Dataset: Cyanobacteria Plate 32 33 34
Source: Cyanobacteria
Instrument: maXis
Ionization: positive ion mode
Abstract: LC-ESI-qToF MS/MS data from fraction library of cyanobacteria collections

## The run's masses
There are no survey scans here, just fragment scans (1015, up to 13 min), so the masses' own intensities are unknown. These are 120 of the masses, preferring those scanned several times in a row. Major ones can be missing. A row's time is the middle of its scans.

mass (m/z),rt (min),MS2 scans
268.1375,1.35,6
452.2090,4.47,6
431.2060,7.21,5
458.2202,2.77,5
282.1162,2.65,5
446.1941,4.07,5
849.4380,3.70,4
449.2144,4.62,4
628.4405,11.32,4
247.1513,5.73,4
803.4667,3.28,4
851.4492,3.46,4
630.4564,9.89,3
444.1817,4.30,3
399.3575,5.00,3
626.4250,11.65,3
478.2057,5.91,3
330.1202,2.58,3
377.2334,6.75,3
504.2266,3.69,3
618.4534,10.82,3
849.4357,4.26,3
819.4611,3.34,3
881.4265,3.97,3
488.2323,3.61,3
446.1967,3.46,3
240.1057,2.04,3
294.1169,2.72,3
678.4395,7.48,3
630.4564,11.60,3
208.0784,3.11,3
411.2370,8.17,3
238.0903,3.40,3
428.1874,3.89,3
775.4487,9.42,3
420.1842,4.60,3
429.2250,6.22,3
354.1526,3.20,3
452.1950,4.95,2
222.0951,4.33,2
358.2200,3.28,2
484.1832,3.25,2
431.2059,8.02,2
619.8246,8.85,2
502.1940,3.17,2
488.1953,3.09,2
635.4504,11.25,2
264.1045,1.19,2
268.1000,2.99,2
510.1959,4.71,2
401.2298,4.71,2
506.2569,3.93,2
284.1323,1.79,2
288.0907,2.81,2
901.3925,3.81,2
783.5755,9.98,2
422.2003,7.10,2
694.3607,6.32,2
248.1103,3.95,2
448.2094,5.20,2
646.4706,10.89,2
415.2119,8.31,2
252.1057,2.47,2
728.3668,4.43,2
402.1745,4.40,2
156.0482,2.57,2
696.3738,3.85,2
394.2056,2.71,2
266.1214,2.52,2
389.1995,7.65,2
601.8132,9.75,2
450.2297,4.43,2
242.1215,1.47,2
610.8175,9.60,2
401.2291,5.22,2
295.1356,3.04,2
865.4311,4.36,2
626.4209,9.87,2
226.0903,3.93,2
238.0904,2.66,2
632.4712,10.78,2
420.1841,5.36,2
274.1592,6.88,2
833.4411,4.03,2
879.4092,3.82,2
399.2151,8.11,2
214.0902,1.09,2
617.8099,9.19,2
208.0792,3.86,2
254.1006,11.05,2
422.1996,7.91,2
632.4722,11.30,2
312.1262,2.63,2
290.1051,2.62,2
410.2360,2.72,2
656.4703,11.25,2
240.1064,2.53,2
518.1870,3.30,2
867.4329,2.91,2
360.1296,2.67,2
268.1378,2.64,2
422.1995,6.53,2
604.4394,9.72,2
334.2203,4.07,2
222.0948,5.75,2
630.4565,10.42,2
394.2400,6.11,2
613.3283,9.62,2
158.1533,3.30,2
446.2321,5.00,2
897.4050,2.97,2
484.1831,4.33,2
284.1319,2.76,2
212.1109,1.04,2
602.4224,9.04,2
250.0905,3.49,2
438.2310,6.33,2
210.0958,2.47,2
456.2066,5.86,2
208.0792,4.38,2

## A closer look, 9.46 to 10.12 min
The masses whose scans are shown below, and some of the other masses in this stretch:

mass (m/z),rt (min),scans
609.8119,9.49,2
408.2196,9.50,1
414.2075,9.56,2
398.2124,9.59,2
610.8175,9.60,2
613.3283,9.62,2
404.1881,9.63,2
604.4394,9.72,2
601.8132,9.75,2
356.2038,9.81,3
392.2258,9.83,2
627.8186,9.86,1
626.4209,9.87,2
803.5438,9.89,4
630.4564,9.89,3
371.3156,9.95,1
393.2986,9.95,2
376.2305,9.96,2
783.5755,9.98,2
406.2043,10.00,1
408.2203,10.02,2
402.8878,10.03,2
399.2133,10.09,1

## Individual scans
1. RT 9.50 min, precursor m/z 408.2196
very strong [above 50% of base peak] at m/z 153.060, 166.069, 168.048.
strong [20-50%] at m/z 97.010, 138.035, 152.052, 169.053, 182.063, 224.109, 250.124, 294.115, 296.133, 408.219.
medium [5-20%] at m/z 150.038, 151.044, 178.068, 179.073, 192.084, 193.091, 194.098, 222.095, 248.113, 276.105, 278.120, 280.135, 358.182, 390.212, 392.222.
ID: Candidate ion formulas, none certain: C22H34NO4S+, score 0.74. If right, neutral C22H33NO4S, [M+H]+. If C22H34NO4S+: peaks explained: 390.212 C22H32NO3S+, 358.182 C21H28NO2S+, 296.133 C15H22NO3S+, 294.115 C15H20NO3S+, 280.135 C15H22NO2S+, 278.120 C15H20NO2S+, 276.105 C15H18NO2S+, 250.124 C14H20NOS+, 222.095 C12H16NOS+, 192.084 C11H14NS+, 182.063 C9H12NOS+, 179.073 C7H15O3S+, 97.010 C5H5S+. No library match.

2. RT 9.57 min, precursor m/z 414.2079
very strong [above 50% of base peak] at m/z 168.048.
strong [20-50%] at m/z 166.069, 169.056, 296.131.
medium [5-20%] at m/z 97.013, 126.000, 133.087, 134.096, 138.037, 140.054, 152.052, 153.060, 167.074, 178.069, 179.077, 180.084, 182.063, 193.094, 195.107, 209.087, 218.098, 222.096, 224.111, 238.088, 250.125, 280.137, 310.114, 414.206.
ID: Small ions: 134.096 C9H12N+. Formula: undetermined. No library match.

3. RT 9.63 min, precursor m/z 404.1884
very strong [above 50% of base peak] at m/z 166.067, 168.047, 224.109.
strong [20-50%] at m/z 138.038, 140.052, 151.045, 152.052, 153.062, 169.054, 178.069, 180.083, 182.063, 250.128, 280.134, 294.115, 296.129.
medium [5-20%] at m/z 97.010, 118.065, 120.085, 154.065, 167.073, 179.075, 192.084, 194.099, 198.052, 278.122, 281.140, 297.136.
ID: Small ions: 118.065 C8H8N+. Candidate ion formulas, none certain: C22H30NO4S+, score 0.21. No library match.

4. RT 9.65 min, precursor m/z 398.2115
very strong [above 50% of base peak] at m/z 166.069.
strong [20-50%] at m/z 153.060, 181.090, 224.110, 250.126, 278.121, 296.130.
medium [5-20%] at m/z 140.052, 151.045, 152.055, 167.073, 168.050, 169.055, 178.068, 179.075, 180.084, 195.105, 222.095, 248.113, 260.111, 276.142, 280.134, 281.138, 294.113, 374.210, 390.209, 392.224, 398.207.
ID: Candidate ion formulas, none certain: C19H32N3O4S+, score 0.10. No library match.

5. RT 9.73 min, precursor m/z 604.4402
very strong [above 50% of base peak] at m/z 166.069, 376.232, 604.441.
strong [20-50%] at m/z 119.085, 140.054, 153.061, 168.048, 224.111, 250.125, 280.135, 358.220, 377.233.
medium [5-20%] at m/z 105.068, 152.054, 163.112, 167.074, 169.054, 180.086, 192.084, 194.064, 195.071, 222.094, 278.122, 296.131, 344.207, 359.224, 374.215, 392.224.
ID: Small ions: 119.085 C9H11+. Formula: undetermined. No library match.

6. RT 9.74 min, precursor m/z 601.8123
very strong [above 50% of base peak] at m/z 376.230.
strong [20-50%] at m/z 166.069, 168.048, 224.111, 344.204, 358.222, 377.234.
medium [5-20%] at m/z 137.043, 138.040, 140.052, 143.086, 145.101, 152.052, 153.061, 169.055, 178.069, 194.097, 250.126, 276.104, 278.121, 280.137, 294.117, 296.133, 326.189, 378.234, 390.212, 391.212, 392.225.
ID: Small ions: 145.101 C11H13+, 143.086 C11H11+. Formula: undetermined. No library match.

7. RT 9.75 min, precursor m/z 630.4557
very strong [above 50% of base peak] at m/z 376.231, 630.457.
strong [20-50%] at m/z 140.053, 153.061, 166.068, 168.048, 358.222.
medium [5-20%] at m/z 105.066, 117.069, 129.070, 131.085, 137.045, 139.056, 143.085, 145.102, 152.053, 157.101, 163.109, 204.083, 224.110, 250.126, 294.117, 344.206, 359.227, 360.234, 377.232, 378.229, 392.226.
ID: Small ions: 157.101 C12H13+, 145.102 C11H13+, 131.085 C10H11+, 129.070 C10H9+, 117.069 C9H9+. Formula: undetermined. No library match.

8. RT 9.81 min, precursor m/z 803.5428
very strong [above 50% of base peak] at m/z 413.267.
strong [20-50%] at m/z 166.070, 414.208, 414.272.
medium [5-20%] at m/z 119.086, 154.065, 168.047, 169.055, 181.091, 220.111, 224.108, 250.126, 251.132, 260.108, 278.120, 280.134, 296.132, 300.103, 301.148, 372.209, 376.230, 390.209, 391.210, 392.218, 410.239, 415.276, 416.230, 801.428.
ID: Ion formula probably C48H76NaO8+.
Peaks:
- 416.230 C26H33NaO3+•
- 119.086 C9H11+

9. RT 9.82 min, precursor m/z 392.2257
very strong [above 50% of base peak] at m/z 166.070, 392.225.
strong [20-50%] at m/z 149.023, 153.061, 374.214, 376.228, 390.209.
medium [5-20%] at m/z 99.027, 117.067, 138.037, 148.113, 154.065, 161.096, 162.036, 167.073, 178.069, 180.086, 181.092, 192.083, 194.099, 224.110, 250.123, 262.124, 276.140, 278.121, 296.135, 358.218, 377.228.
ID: Ion formula probably C22H34NO3S+.
Peaks:
- 392.225 C22H34NO3S+ (precursor)
- 374.214 C22H32NO2S+ (H2O lost)
- 278.121 C15H20NO2S+
- 276.140 C16H22NOS+
- 194.099 C11H16NS+
- 192.083 C11H14NS+
- 181.092 C10H15NS+•
- 162.036 C9H8NS+
- 161.096 C11H13O+
- 149.023 C8H5O3+
- 148.113 C10H14N+
- 99.027 C5H7S+

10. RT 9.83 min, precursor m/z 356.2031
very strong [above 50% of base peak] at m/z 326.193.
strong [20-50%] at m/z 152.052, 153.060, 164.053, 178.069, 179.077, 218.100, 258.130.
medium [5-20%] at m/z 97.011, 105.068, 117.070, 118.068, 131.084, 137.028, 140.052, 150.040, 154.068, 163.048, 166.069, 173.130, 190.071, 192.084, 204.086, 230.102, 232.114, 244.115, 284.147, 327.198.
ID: Ion formula probably C22H30NOS+. Possibly formed in the source.
Peaks:
- 326.193 C21H28NS+ (CH2O lost)
- 284.147 C18H22NS+ (C4H8O lost)
- 258.130 C16H20NS+ (C6H10O lost)
- 244.115 C15H18NS+
- 232.114 C14H18NS+
- 218.100 C13H16NS+
- 192.084 C11H14NS+
- 179.077 C10H13NS+•
- 164.053 C9H10NS+
- 118.068 C5H12NS+
- 117.070 C9H9+
- 97.011 C5H5S+

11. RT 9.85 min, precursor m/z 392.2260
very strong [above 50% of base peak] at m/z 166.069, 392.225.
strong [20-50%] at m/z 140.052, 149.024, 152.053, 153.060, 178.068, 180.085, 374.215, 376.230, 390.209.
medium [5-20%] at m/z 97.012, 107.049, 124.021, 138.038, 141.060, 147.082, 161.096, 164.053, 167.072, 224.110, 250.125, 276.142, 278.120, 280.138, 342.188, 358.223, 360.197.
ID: Ion formula probably C22H34NO3S+.
Peaks:
- 392.225 C22H34NO3S+ (precursor)
- 374.215 C22H32NO2S+ (H2O lost)
- 360.197 C21H30NO2S+ (CH4O lost)
- 342.188 C21H28NOS+
- 280.138 C15H22NO2S+
- 278.120 C15H20NO2S+
- 276.142 C16H22NOS+
- 250.125 C14H20NOS+
- 164.053 C9H10NS+
- 161.096 C11H13O+
- 149.024 C8H5O3+
- 124.021 C6H6NS+
- 107.049 C7H7O+

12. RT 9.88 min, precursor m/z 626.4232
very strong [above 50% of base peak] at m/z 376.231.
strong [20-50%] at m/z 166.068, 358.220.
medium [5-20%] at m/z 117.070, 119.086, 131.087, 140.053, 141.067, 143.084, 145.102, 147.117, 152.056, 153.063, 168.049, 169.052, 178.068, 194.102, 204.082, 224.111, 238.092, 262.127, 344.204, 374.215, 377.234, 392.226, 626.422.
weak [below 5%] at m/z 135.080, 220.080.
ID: Small ions: 147.117 C11H15+, 145.102 C11H13+, 119.086 C9H11+, 117.070 C9H9+. Formula: undetermined. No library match.

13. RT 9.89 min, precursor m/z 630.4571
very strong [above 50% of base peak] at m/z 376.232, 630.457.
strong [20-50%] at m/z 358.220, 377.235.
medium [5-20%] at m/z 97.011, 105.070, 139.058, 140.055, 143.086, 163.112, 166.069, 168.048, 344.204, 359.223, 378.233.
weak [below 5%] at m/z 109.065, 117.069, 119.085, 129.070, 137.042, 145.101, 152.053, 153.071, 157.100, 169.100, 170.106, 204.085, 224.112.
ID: Small ions: 163.112 C11H15O+, 143.086 C11H11+, 105.070 C8H9+. Formula: undetermined. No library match.

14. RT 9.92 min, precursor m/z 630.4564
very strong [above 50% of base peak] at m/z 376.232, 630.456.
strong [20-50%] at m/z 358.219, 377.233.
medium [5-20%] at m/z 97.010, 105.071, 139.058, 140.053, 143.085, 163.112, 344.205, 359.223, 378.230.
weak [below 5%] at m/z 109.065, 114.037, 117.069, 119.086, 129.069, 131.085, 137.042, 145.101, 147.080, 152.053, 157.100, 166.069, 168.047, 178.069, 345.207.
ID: Small ions: 143.085 C11H11+, 105.071 C8H9+. Formula: undetermined. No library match.

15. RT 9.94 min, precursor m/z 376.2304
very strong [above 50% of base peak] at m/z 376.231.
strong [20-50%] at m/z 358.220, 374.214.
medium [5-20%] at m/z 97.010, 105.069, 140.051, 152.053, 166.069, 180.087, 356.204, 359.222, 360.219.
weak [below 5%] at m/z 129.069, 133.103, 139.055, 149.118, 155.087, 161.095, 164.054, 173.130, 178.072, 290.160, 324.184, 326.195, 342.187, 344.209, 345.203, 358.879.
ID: Ion formula probably C22H34NO2S+. A better scan would help confirm this.

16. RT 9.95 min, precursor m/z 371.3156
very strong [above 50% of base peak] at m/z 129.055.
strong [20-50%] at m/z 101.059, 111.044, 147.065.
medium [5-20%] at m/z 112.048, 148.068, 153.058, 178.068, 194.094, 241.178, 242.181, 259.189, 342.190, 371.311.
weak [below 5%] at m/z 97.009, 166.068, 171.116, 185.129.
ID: Formula C22H42O4, ion [M+H]+. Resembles Di(2-ethylhexyl) adipate (CCC(CCCC)COC(=O)CCCCC(=O)OCC(CC)CCCC) but not peak for peak; possibly an isomer. Class: Fatty Acyls.
Peaks:
- 371.311 C22H43O4+ (precursor)
- 259.189 C14H27O4+
- 241.178 C14H25O3+
- 147.065 C6H11O4+
- 129.055 C6H9O3+
- 111.044 C6H7O2+
- 101.059 C5H9O2+

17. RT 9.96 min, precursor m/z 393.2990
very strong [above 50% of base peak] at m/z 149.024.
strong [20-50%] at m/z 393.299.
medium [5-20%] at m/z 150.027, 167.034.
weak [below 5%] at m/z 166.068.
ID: Elutes with scan 16, and the two masses fit one molecule, C22H42O4, as [M+H]+ there and [M+Na]+ here. So this ion is probably C22H42NaO4+.

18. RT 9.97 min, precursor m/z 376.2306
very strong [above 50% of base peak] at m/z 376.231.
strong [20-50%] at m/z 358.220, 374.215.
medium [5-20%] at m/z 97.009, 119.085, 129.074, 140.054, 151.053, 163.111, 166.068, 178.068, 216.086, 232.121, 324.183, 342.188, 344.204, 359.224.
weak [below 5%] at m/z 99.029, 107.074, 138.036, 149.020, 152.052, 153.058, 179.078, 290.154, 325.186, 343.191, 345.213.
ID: Ion formula probably C22H34NO2S+.
Peaks:
- 376.231 C22H34NO2S+ (precursor)
- 358.220 C22H32NOS+ (H2O lost)
- 345.213 C21H31NOS+•
- 344.204 C21H30NOS+ (CH4O lost)
- 342.188 C21H28NOS+
- 163.111 C11H15O+
- 151.053 C12H7+
- 129.074 C7H13S+
- 119.085 C9H11+
- 97.009 C5H5S+

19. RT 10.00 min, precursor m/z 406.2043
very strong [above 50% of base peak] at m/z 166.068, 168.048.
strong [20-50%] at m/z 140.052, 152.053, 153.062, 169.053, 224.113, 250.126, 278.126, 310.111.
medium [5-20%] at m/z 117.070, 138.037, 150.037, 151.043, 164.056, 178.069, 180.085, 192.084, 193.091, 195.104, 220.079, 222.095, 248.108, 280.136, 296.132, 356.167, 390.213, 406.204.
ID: Ion C22H32NO4S+, likely [M+H]+ of C22H31NO4S; structure open.
Peaks:
- 406.204 C22H32NO4S+ (precursor)
- 356.167 C21H26NO2S+
- 310.111 C15H20NO4S+ (C7H12 lost)
- 296.132 C15H22NO3S+
- 280.136 C15H22NO2S+
- 250.126 C14H20NOS+
- 222.095 C12H16NOS+
- 220.079 C12H14NOS+
- 195.104 C8H19O3S+
- 193.091 C11H15NS+•
- 192.084 C11H14NS+
- 151.043 C5H11O3S+
- 150.037 C8H8NS+
- 117.070 C9H9+

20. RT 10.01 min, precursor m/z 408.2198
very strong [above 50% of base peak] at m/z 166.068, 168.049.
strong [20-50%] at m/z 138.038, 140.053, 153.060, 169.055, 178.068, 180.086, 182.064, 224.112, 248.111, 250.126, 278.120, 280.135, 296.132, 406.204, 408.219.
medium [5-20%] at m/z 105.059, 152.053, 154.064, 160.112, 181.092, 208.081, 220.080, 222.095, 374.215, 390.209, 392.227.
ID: Losses from the precursor: H2O to 390.209. Candidate ion formulas, none certain: C22H34NO4S+, score 0.77. If right, neutral C22H33NO4S, [M+H]+. If C22H34NO4S+: fragments: 390.209 C22H32NO3S+, 296.132 C15H22NO3S+, 280.135 C15H22NO2S+, 278.120 C15H20NO2S+, 250.126 C14H20NOS+, 248.111 C14H18NOS+, 222.095 C12H16NOS+, 220.080 C12H14NOS+, 182.064 C9H12NOS+, 160.112 C11H14N+. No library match.

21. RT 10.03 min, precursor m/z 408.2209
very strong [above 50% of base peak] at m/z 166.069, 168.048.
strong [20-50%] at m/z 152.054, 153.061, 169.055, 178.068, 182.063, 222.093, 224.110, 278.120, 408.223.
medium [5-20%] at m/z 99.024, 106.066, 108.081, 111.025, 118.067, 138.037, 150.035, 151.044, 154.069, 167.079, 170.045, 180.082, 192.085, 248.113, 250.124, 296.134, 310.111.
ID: Small ions: 108.081 C7H10N+. Formula: undetermined. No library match.

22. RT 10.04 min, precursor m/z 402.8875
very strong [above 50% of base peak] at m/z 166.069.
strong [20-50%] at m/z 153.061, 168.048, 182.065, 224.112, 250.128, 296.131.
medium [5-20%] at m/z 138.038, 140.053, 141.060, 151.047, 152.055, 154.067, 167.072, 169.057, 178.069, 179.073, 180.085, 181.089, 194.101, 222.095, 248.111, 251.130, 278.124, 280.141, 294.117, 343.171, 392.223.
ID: Formula: undetermined. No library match.

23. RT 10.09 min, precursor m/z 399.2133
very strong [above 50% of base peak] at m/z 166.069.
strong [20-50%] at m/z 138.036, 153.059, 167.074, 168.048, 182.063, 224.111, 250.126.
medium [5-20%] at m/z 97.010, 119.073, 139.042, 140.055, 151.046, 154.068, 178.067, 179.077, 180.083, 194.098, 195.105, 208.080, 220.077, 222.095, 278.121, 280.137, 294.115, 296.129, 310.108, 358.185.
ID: Ion formula probably C20H35N2O2S2+.
Peaks:
- 358.185 C18H32NO2S2+ (C2H3N lost)
- 280.137 C15H22NO2S+
- 278.121 C15H20NO2S+
- 250.126 C14H20NOS+
- 222.095 C12H16NOS+
- 182.063 C9H12NOS+
- 179.077 C10H13NS+•
- 97.010 C5H5S+

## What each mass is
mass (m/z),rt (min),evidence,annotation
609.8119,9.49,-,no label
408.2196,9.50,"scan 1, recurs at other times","no label (perhaps background, or a peak's tail)"
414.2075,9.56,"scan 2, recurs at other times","no label (perhaps background, or a peak's tail)"
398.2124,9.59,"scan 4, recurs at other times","no label (perhaps background, or a peak's tail)"
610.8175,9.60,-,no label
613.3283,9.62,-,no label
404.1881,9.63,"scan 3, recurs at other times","no label (perhaps background, or a peak's tail)"
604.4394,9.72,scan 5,no label
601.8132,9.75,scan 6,no label
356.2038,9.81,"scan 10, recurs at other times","tentatively C22H30NOS+ (perhaps background, or a peak's tail)"
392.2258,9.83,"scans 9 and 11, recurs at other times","tentatively C22H34NO3S+ (perhaps background, or a peak's tail)"
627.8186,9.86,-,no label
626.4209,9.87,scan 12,no label
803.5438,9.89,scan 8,tentatively C48H76NaO8+
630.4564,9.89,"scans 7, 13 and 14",no label
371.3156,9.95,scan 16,"tentatively Di(2-ethylhexyl) adipate or an isomer, C22H42O4 [M+H]+, usually a lab contaminant"
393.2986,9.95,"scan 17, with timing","probably [M+Na]+ of the molecule that gives 371.3156 (tentatively Di(2-ethylhexyl) adipate or an isomer), usually a lab contaminant"
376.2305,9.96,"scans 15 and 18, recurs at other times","tentatively C22H34NO2S+ (perhaps background, or a peak's tail)"
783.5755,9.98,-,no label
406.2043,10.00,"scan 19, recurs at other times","probably C22H31NO4S [M+H]+ (perhaps background, or a peak's tail)"
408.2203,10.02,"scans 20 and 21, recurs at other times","no label (perhaps background, or a peak's tail)"
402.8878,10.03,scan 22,no label
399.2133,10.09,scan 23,tentatively C20H35N2O2S2+

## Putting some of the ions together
- At 9.95 min, 2 masses probably come from one molecule, tentatively Di(2-ethylhexyl) adipate or an isomer (C22H42O4), usually a lab contaminant: 371.3156 [M+H]+ and 393.2986 [M+Na]+.